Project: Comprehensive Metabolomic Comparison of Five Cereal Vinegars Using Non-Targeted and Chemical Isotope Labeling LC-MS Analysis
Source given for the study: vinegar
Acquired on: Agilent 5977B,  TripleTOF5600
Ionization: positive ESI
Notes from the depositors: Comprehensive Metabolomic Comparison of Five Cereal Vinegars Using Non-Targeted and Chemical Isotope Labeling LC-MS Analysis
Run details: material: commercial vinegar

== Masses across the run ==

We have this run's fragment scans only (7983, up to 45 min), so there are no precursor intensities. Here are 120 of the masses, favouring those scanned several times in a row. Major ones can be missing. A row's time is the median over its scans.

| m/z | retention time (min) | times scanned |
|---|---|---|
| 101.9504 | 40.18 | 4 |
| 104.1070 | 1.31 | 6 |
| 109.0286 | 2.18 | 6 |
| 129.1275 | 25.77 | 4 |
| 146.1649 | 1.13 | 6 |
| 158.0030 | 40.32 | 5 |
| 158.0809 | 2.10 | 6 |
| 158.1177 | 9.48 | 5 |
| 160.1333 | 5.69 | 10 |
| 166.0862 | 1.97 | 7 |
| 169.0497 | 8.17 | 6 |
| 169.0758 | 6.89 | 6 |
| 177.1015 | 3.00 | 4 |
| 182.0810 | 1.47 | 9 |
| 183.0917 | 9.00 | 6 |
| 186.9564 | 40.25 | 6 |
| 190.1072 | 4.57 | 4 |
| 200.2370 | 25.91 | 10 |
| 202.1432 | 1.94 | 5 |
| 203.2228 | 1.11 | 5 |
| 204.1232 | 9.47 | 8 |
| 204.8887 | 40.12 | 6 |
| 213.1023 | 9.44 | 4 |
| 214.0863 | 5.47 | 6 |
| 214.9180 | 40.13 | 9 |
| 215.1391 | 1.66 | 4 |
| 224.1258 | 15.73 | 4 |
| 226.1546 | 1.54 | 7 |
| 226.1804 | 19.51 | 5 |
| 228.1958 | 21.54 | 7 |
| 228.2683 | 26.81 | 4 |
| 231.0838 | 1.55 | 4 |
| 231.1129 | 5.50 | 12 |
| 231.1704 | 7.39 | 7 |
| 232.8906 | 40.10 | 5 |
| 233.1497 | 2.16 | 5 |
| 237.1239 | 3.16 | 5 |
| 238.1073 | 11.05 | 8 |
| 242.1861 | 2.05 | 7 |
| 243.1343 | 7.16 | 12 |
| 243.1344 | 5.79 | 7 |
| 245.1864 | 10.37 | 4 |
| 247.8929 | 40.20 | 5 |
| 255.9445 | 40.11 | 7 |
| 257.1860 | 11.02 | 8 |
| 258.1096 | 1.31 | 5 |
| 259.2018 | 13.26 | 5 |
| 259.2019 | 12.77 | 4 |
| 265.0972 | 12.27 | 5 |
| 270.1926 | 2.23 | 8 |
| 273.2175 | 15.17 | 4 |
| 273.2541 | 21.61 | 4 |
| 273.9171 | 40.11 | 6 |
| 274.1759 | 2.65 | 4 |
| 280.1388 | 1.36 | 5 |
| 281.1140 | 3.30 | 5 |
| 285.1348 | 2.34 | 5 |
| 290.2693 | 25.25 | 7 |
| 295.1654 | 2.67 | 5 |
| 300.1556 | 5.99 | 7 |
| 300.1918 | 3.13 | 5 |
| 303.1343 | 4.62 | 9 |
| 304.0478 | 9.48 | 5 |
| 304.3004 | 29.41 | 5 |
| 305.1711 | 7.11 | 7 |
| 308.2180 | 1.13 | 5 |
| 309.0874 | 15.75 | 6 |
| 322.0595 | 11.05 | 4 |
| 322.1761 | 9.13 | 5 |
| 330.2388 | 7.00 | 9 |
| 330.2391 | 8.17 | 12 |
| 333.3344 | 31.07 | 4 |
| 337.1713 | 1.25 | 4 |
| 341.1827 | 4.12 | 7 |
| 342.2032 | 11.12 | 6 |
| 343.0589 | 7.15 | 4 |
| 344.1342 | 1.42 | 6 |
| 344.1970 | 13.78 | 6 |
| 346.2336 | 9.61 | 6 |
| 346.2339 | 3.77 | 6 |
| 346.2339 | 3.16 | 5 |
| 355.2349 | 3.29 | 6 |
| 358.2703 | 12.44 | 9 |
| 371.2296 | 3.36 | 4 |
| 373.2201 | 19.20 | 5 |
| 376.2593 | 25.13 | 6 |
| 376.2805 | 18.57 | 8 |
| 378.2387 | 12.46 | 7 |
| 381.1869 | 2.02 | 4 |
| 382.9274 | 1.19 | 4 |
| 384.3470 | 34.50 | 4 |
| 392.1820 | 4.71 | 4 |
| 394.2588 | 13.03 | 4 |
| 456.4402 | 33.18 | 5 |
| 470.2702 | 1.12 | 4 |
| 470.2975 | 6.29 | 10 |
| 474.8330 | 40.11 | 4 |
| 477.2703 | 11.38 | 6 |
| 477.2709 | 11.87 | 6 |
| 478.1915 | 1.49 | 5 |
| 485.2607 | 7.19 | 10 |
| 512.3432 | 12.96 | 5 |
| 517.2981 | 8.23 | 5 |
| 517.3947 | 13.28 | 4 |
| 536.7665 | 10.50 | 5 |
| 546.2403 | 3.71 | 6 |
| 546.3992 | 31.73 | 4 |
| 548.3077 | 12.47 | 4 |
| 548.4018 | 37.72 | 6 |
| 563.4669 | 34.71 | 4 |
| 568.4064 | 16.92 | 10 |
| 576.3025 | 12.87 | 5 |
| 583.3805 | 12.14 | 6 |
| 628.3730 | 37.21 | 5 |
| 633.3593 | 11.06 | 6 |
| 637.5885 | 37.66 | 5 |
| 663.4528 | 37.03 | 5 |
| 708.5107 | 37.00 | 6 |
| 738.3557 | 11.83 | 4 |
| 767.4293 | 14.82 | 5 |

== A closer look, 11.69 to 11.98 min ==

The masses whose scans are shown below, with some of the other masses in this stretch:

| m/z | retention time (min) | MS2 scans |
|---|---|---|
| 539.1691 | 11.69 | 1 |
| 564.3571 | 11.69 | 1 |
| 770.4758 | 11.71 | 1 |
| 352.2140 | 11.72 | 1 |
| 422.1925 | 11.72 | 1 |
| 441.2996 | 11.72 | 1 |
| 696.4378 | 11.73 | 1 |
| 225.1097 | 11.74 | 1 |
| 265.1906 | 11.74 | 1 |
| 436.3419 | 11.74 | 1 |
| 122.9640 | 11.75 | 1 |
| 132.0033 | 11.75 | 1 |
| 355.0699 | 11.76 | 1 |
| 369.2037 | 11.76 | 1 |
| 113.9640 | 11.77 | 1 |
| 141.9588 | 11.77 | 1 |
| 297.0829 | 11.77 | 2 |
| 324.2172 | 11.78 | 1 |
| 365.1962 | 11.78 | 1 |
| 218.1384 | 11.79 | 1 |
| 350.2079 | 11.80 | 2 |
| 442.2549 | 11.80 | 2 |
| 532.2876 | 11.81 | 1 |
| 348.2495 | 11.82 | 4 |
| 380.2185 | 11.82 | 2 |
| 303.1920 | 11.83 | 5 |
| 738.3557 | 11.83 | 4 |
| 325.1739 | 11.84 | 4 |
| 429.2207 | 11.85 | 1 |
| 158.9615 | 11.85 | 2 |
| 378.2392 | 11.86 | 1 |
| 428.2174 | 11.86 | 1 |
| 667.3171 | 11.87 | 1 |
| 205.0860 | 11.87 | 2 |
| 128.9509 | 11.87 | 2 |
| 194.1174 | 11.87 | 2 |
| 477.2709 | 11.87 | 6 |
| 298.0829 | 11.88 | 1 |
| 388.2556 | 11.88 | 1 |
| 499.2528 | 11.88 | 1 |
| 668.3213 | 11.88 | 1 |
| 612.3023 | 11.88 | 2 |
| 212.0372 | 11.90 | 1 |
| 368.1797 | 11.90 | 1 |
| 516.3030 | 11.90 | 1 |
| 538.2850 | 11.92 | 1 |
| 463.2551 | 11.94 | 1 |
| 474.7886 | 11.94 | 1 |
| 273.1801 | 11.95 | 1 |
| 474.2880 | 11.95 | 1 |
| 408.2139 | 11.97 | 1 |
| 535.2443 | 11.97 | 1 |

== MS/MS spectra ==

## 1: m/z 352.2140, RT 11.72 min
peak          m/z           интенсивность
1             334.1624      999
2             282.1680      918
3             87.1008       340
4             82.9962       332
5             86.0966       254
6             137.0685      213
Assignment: Ion formula C18H28N3O4+; adduct and structure open. What was isolated is the M+2 isotope of that ion.

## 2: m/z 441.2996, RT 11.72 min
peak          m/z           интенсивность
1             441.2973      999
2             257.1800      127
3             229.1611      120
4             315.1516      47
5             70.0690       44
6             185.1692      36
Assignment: Ion formula probably C26H42NaO4+. This ion alone may not settle the call.

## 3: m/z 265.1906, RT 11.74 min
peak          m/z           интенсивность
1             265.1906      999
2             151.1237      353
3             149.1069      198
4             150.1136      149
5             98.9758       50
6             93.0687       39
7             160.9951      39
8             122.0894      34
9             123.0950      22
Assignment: Small ions: 151.1237 C9H15N2+.

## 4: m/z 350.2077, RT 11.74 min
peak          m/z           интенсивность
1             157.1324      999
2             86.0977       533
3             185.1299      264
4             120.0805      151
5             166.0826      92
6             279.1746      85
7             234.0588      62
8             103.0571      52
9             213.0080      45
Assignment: Ion formula C18H28N3O4+; adduct and structure open.

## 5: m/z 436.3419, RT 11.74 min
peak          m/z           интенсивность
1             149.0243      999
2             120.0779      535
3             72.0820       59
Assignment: Ion formula C26H46NO4+; adduct and structure open. (p = 0.93).
Peaks: 149.0243 C8H5O3+

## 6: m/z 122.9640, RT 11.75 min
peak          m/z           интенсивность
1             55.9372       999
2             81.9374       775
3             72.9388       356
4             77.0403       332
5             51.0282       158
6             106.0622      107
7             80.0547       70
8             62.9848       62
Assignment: Reads as inorganic or metal-containing ion. (p = 0.80)

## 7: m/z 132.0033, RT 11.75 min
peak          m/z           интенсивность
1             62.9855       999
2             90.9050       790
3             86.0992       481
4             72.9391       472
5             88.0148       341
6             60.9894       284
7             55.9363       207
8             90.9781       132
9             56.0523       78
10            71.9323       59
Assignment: Reads as inorganic or metal-containing ion. (p = 0.80)

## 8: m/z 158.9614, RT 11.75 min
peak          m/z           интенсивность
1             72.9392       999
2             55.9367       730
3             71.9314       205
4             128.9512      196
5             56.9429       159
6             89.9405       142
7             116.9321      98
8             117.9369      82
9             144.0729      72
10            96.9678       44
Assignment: Reads as salt cluster ion. (p = 0.80)

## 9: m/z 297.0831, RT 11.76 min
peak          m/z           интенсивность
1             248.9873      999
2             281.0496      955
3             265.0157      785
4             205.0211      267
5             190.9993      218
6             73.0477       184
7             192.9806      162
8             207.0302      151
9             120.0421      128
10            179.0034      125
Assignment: Reads as siloxane background ion. (p = 0.95)

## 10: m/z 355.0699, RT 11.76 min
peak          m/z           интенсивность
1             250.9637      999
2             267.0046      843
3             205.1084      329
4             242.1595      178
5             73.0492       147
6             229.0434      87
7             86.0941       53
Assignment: Reads as siloxane background ion. (p = 0.95)

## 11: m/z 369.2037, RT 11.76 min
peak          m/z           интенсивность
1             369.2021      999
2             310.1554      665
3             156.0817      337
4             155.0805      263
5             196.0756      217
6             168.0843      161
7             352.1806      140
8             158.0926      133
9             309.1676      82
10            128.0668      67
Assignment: Ion formula probably C19H25N6O2+. (p = 0.51).
Peaks: 155.0805 C5H9N5O+•; 156.0817 C11H10N+; 158.0926 C6H12N3O2+; 196.0756 C13H10NO+ loss of C6H15N5O; 310.1554 C18H20N3O2+ loss of CH5N3; 369.2021 C19H25N6O2+ precursor

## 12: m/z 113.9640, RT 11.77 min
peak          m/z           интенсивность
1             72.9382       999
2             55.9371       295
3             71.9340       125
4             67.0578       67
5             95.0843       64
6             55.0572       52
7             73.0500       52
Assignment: Reads as inorganic or metal-containing ion. (p = 0.80)

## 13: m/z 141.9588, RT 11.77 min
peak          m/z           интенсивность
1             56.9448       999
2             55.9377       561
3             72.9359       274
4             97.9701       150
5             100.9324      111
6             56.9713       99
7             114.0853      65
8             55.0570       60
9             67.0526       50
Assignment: Reads as inorganic or metal-containing ion. (p = 0.80)

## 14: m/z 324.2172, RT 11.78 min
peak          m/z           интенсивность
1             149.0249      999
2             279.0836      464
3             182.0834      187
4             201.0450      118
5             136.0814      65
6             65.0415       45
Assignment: Ion formula C18H30NO4+; adduct and structure open. A better scan would help confirm this.

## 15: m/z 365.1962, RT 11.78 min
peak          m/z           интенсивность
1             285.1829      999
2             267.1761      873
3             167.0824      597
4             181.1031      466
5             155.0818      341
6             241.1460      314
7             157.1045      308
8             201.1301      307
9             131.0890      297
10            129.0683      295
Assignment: Ion C20H29O6+, likely [M+H]+ of C20H28O6; structure open. Some main peaks are unassigned, so the spectrum may be mixed.

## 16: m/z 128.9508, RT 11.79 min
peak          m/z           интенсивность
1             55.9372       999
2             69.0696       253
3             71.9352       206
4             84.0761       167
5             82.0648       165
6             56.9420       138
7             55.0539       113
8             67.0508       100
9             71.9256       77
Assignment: Reads as inorganic or metal-containing ion. (p = 0.80)

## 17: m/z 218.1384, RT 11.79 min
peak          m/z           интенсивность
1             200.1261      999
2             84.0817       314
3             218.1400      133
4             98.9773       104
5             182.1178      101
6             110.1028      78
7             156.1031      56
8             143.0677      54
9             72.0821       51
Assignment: Ion formula probably C10H20NO4+. This spectrum alone may not be enough to confirm it.

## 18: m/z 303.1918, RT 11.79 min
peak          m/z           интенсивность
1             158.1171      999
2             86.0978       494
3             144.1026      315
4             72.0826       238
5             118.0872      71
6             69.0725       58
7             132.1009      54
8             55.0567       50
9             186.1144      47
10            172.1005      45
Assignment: Ion C14H27N2O5+, likely [M+H]+ of C14H26N2O5; structure open. (p = 1.00).
Peaks: 86.0978 C5H12N+; 118.0872 C5H12NO2+ loss of C9H15NO3; 144.1026 C7H14NO2+ loss of C7H13NO3; 158.1171 C8H16NO2+ loss of C6H11NO3

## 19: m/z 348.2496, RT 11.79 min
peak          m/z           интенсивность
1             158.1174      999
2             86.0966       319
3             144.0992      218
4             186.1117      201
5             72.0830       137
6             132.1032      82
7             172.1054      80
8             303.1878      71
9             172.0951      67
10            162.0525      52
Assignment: Small ions: 132.1032 C6H14NO2+, 86.0966 C5H12N+. Possible markers: 86.0966 (leucine or isoleucine immonium).

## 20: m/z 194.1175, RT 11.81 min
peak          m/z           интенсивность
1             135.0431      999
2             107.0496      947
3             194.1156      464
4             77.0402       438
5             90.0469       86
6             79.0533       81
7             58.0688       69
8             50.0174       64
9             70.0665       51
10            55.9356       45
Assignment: Ion formula probably C11H16NO2+. This ion alone may not settle the call.

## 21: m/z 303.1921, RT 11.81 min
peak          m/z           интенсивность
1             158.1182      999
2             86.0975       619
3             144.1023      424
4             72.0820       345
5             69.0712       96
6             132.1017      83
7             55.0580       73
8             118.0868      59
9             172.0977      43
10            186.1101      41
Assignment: Ion C14H27N2O5+, likely [M+H]+ of C14H26N2O5; structure open. (p = 1.00).
Peaks: 72.0820 C4H10N+; 86.0975 C5H12N+; 118.0868 C5H12NO2+ loss of C9H15NO3; 132.1017 C6H14NO2+ loss of C8H13NO3; 144.1023 C7H14NO2+ loss of C7H13NO3; 158.1182 C8H16NO2+ loss of C6H11NO3; 172.0977 C8H14NO3+ loss of C6H13NO2

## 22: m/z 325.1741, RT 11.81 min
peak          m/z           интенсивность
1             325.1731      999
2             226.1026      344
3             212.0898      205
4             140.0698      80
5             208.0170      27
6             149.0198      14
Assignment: Ion C14H26N2NaO5+, likely [M+Na]+ of C14H26N2O5; structure open.

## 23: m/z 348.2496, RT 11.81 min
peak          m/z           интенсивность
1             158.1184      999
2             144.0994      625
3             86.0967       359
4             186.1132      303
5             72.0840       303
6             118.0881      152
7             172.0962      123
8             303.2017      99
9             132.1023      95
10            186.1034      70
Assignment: Small ions: 158.1184 C8H16NO2+, 86.0967 C5H12N+. Possible markers: 86.0967 (leucine or isoleucine immonium).

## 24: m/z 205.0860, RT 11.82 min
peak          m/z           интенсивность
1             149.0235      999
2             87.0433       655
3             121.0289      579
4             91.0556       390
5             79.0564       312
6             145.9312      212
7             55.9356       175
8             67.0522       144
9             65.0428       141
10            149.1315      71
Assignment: Ion C12H13O3+, likely [M+H]+ of C12H12O3; structure open. (p = 0.87).
Peaks: 87.0433 C4H7O2+ loss of C8H6O; 121.0289 C7H5O2+ loss of C5H8O; 149.0235 C8H5O3+ loss of C4H8

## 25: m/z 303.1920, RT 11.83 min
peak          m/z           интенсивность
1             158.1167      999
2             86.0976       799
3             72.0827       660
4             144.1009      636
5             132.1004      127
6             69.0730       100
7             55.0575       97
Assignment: Ion C14H27N2O5+, likely [M+H]+ of C14H26N2O5; structure open. This ion alone may not settle the call. (p = 0.93).
Peaks: 86.0976 C5H12N+; 158.1167 C8H16NO2+ loss of C6H11NO3

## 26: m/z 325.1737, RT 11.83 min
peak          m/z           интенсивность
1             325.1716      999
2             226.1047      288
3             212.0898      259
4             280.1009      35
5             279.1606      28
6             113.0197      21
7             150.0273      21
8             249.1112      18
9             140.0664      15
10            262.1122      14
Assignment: Ion C14H26N2NaO5+, likely [M+Na]+ of C14H26N2O5; structure open. (p = 0.97).
Peaks: 212.0898 C8H15NNaO4+ loss of C6H11NO; 226.1047 C9H17NNaO4+ loss of C5H9NO; 249.1112 C12H18NaO4+ loss of C2H8N2O; 325.1716 C14H26N2NaO5+ precursor

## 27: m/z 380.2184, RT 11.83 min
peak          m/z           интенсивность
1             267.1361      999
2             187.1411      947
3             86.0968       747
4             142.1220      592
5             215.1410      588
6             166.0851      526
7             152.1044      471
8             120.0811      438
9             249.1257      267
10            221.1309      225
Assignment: [M+H]+ of C19H29N3O5; a weak lead is Ile-Thr-Phe, CCC(C)C(N)C(=O)NC(C(=O)NC(Cc1ccccc1)C(=O)O)C(C)O or something close to it. (p = 0.55).
Peaks: 86.0968 C5H12N+; 120.0811 C8H10N+; 142.1220 C8H16NO+; 152.1044 C4H14N3O3+; 215.1410 C10H19N2O3+ loss of C9H11NO2; 267.1361 C13H19N2O4+ loss of C6H11NO

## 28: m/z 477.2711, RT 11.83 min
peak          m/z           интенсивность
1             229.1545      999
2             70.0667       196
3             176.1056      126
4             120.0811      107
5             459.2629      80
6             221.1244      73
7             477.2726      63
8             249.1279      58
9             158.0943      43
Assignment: Ion C24H37N4O6+, likely [M+H]+ of C24H36N4O6; structure open. (p = 0.99).
Peaks: 120.0811 C8H10N+; 221.1244 C7H17N4O4+; 229.1545 C11H21N2O3+; 249.1279 C18H17O+; 459.2629 C24H35N4O5+ loss of H2O; 477.2726 C24H37N4O6+ precursor
Possible structures for C24H36N4O6 [M+H]+ (probability): CC(C)CC(NC(=O)C1CCCN1C(=O)C(NC(=O)C(N)Cc1ccccc1)C(C)O)C(=O)O (in silico), p=0.09; CCC(C)C(NC(=O)C1CCCN1C(=O)C(NC(=O)C(N)Cc1ccccc1)C(C)O)C(=O)O (in silico), p=0.06; not listed, p=0.85

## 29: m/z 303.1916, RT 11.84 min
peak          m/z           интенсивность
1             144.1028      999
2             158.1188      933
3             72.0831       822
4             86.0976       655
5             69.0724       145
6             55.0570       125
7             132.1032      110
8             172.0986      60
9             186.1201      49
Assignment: Ion C14H27N2O5+, likely [M+H]+ of C14H26N2O5; structure open. (p = 0.99).
Peaks: 86.0976 C5H12N+; 132.1032 C6H14NO2+ loss of C8H13NO3; 144.1028 C7H14NO2+ loss of C7H13NO3; 158.1188 C8H16NO2+ loss of C6H11NO3

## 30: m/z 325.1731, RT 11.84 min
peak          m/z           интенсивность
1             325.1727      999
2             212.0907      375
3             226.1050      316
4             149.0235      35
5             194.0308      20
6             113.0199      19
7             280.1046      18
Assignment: Ion C14H26N2NaO5+, likely [M+Na]+ of C14H26N2O5; structure open. (p = 0.99).
Peaks: 149.0235 C8H5O3+; 226.1050 C9H17NNaO4+ loss of C5H9NO; 325.1727 C14H26N2NaO5+ precursor

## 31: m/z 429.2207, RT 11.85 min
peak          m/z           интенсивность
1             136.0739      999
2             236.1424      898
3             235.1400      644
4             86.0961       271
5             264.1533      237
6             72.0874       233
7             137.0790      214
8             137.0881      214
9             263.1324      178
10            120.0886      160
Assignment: Ion formula probably C23H30N3O5+. What was isolated is the M+1 isotope of that ion. (p = 0.65)

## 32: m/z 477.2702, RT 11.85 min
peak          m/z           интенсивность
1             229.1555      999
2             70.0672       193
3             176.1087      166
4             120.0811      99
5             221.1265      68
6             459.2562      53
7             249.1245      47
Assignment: Ion C24H37N4O6+, likely [M+H]+ of C24H36N4O6; structure open. (p = 0.99).
Peaks: 120.0811 C8H10N+; 229.1555 C11H21N2O3+; 249.1245 C13H17N2O3+
Possible structures for C24H36N4O6 [M+H]+ (probability): CC(C)CC(NC(=O)C1CCCN1C(=O)C(NC(=O)C(N)Cc1ccccc1)C(C)O)C(=O)O (in silico), p=0.09; CCC(C)C(NC(=O)C1CCCN1C(=O)C(NC(=O)C(N)Cc1ccccc1)C(C)O)C(=O)O (in silico), p=0.06; not listed, p=0.85

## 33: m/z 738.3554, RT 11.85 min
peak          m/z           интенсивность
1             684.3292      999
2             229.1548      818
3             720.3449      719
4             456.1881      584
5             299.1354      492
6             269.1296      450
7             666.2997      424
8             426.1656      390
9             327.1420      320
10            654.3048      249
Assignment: Formula candidates: C40H50F2N3O8+ 0.83. The first would be C40H49F2N3O8 as [M+H]+. Under C40H50F2N3O8+: peaks explained: 720.3449 C40H48F2N3O7+, 684.3292 C40H44F2N3O5+, 666.2997 C36H42F2N3O7+, 456.1881 C28H24F2N3O+, 299.1354 C18H17F2N2+, 229.1548 C11H21N2O3+. Neutral losses: H2O to 720.3449, 3 H2O to 684.3292.

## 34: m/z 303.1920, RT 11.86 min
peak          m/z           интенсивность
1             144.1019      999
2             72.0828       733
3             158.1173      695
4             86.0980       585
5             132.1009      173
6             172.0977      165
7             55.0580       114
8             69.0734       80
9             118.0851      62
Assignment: Ion C14H27N2O5+, likely [M+H]+ of C14H26N2O5; structure open. This ion alone may not settle the call. (p = 0.93).
Peaks: 144.1019 C7H14NO2+ loss of C7H13NO3; 158.1173 C8H16NO2+ loss of C6H11NO3; 172.0977 C8H14NO3+ loss of C6H13NO2

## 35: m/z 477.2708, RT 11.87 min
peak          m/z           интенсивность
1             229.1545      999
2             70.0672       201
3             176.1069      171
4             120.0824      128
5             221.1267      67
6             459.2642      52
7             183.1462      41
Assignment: Ion C24H37N4O6+, likely [M+H]+ of C24H36N4O6; structure open. (p = 0.99).
Peaks: 176.1069 C11H14NO+; 229.1545 C11H21N2O3+; 459.2642 C24H35N4O5+ loss of H2O
Possible structures for C24H36N4O6 [M+H]+ (probability): CC(C)CC(NC(=O)C1CCCN1C(=O)C(NC(=O)C(N)Cc1ccccc1)C(C)O)C(=O)O (in silico), p=0.09; CCC(C)C(NC(=O)C1CCCN1C(=O)C(NC(=O)C(N)Cc1ccccc1)C(C)O)C(=O)O (in silico), p=0.06; not listed, p=0.85

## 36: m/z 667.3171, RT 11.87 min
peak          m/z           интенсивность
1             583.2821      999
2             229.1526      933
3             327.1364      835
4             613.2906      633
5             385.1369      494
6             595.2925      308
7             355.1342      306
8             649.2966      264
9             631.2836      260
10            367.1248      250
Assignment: Formula candidates: C41H44N2NaO5+ 0.13. Neutral losses: 3 H2O to 613.2906.

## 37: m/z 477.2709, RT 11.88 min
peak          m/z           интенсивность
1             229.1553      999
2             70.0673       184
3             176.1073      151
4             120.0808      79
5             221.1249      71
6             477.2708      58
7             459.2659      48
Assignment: Ion C24H37N4O6+, likely [M+H]+ of C24H36N4O6; structure open. (p = 0.99).
Peaks: 120.0808 C8H10N+; 176.1073 C11H14NO+; 221.1249 C7H17N4O4+; 229.1553 C11H21N2O3+; 477.2708 C24H37N4O6+ precursor
Possible structures for C24H36N4O6 [M+H]+ (probability): CC(C)CC(NC(=O)C1CCCN1C(=O)C(NC(=O)C(N)Cc1ccccc1)C(C)O)C(=O)O (in silico), p=0.09; CCC(C)C(NC(=O)C1CCCN1C(=O)C(NC(=O)C(N)Cc1ccccc1)C(C)O)C(=O)O (in silico), p=0.06; not listed, p=0.85

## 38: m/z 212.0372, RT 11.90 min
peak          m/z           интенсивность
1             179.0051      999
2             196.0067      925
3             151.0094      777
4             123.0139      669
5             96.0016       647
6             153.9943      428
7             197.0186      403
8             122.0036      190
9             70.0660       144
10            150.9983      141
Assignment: Ion C9H10NO3S+, likely [M+H]+ of C9H9NO3S; structure open. (p = 0.97).
Peaks: 123.0139 C6H5NS+•; 151.0094 C7H5NOS+•; 179.0051 C8H5NO2S+•; 196.0067 C8H6NO3S+ loss of CH4

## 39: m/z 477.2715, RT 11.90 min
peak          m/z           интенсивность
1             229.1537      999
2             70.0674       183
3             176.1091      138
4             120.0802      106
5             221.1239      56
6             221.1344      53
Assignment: Ion C24H37N4O6+, likely [M+H]+ of C24H36N4O6; structure open. (p = 0.98).
Peaks: 120.0802 C8H10N+; 221.1239 C7H17N4O4+; 221.1344 C17H17+; 229.1537 C11H21N2O3+
Possible structures for C24H36N4O6 [M+H]+ (probability): CC(C)CC(NC(=O)C1CCCN1C(=O)C(NC(=O)C(N)Cc1ccccc1)C(C)O)C(=O)O (in silico), p=0.09; CCC(C)C(NC(=O)C1CCCN1C(=O)C(NC(=O)C(N)Cc1ccccc1)C(C)O)C(=O)O (in silico), p=0.06; not listed, p=0.85

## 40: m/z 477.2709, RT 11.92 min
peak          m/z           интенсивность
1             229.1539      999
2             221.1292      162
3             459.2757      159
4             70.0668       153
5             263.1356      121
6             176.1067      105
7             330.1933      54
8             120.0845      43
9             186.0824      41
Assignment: Ion C24H37N4O6+, likely [M+H]+ of C24H36N4O6; structure open. (p = 0.97).
Peaks: 176.1067 C11H14NO+; 221.1292 C12H17N2O2+; 229.1539 C11H21N2O3+; 263.1356 C9H19N4O5+; 330.1933 C16H28NO6+ loss of C8H9N3

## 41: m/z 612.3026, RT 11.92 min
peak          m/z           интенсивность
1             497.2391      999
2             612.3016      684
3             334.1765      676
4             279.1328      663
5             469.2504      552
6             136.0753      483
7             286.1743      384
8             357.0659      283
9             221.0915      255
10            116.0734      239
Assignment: Ion formula probably C31H42N5O8+. A better scan would help confirm this. (p = 0.82).
Peaks: 136.0753 C8H10NO+; 221.0915 C11H13N2O3+; 286.1743 C8H24N5O6+; 334.1765 C17H24N3O4+; 469.2504 C30H33N2O3+; 497.2391 C26H33N4O6+ loss of C5H9NO2; 612.3016 C31H42N5O8+ precursor
Possible structures for C31H41N5O8 [M+H]+ (probability): CCC(C)C(NC(=O)CN)C(=O)NC(Cc1ccc(O)cc1)C(=O)NC(Cc1ccc(O)cc1)C(=O)N1CCCC1C(=O)O (in silico), p=0.05; CC(=O)NCCCCC(NC(=O)C(Cc1ccc(O)cc1)NC(=O)C(N)Cc1ccc(O)cc1)C(=O)N1CCCC1C(=O)O (in silico), p=0.04; NC(Cc1ccccc1)C(=O)NC(CCCCNCC(=O)O)C(=O)NC(Cc1ccc(O)cc1)C(=O)N1CCCC1C(=O)O (in silico), p=0.03; not listed, p=0.88

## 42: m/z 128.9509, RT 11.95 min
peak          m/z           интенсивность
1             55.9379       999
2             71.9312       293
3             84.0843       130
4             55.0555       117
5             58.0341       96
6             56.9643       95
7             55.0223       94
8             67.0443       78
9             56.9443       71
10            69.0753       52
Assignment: Reads as inorganic or metal-containing ion. (p = 0.80)

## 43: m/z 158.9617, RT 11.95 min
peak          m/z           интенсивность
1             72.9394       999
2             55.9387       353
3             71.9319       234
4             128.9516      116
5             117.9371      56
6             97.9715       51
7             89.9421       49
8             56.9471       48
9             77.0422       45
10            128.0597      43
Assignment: Reads as salt cluster ion. (p = 0.80)

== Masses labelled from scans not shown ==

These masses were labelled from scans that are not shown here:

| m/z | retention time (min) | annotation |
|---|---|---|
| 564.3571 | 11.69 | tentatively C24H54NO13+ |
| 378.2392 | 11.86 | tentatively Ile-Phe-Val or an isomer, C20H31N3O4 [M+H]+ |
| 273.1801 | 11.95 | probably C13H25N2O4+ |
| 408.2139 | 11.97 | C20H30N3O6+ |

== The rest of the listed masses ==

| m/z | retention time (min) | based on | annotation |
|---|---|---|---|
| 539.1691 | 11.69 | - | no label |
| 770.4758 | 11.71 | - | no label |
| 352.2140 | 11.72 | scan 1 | perhaps an isotope peak of C18H28N3O4+ |
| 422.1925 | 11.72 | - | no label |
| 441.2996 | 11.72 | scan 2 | tentatively C26H42NaO4+ |
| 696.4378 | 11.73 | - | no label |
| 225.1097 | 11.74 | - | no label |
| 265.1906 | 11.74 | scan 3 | no label |
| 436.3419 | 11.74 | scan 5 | C26H46NO4+ |
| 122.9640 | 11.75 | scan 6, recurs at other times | probably an inorganic or metal-containing ion (perhaps background, or a peak's tail) |
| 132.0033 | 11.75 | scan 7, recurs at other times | probably an inorganic or metal-containing ion (perhaps background, or a peak's tail) |
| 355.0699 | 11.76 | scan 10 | probably a siloxane background ion |
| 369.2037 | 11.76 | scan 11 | tentatively C19H25N6O2+ |
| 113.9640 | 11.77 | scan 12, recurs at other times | probably an inorganic or metal-containing ion (perhaps background, or a peak's tail) |
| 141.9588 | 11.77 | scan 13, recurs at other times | probably an inorganic or metal-containing ion (perhaps background, or a peak's tail) |
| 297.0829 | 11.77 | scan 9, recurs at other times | probably a siloxane background ion (perhaps background, or a peak's tail) |
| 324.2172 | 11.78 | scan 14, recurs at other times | probably C18H30NO4+ (perhaps background, or a peak's tail) |
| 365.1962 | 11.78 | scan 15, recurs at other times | probably C20H28O6 [M+H]+ (the spectrum may be mixed) (perhaps background, or a peak's tail) |
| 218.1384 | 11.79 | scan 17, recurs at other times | tentatively C10H20NO4+ (perhaps background, or a peak's tail) |
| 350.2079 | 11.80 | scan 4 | probably C18H28N3O4+ |
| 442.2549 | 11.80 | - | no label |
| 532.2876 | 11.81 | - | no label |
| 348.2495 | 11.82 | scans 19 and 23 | no label |
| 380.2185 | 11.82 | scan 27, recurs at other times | tentatively Ile-Thr-Phe or an isomer, C19H29N3O5 [M+H]+ (perhaps background, or a peak's tail) |
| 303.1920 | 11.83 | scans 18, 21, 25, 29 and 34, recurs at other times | probably C14H26N2O5 [M+H]+ (perhaps background, or a peak's tail) |
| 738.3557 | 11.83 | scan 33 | no label |
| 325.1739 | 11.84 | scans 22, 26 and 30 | probably C14H26N2O5 [M+Na]+ |
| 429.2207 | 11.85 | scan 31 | perhaps an isotope peak of C23H30N3O5+ |
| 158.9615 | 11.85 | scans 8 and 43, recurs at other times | probably a salt cluster ion (perhaps background, or a peak's tail) |
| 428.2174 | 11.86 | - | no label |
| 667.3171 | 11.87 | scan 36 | no label |
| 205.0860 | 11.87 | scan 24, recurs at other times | probably C12H12O3 [M+H]+ (perhaps background, or a peak's tail) |
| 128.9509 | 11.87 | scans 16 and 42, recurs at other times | probably an inorganic or metal-containing ion (perhaps background, or a peak's tail) |
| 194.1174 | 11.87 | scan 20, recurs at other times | tentatively C11H16NO2+ (perhaps background, or a peak's tail) |
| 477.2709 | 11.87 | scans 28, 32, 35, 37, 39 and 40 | probably C24H36N4O6 [M+H]+ |
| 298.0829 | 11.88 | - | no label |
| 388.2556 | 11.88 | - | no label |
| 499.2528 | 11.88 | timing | probably [M+Na]+ of the molecule that gives 477.2709 (C24H36N4O6) |
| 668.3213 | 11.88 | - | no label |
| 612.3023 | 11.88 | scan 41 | tentatively C31H42N5O8+ |
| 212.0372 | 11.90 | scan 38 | probably C9H9NO3S [M+H]+ |
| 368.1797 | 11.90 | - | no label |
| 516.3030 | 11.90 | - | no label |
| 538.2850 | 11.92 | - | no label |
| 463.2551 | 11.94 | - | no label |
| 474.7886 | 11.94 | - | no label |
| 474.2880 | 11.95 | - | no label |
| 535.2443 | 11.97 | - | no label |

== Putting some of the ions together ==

- At 11.87 min, 2 masses probably come from one molecule, C24H36N4O6: 477.2709 [M+H]+ and 499.2528 [M+Na]+.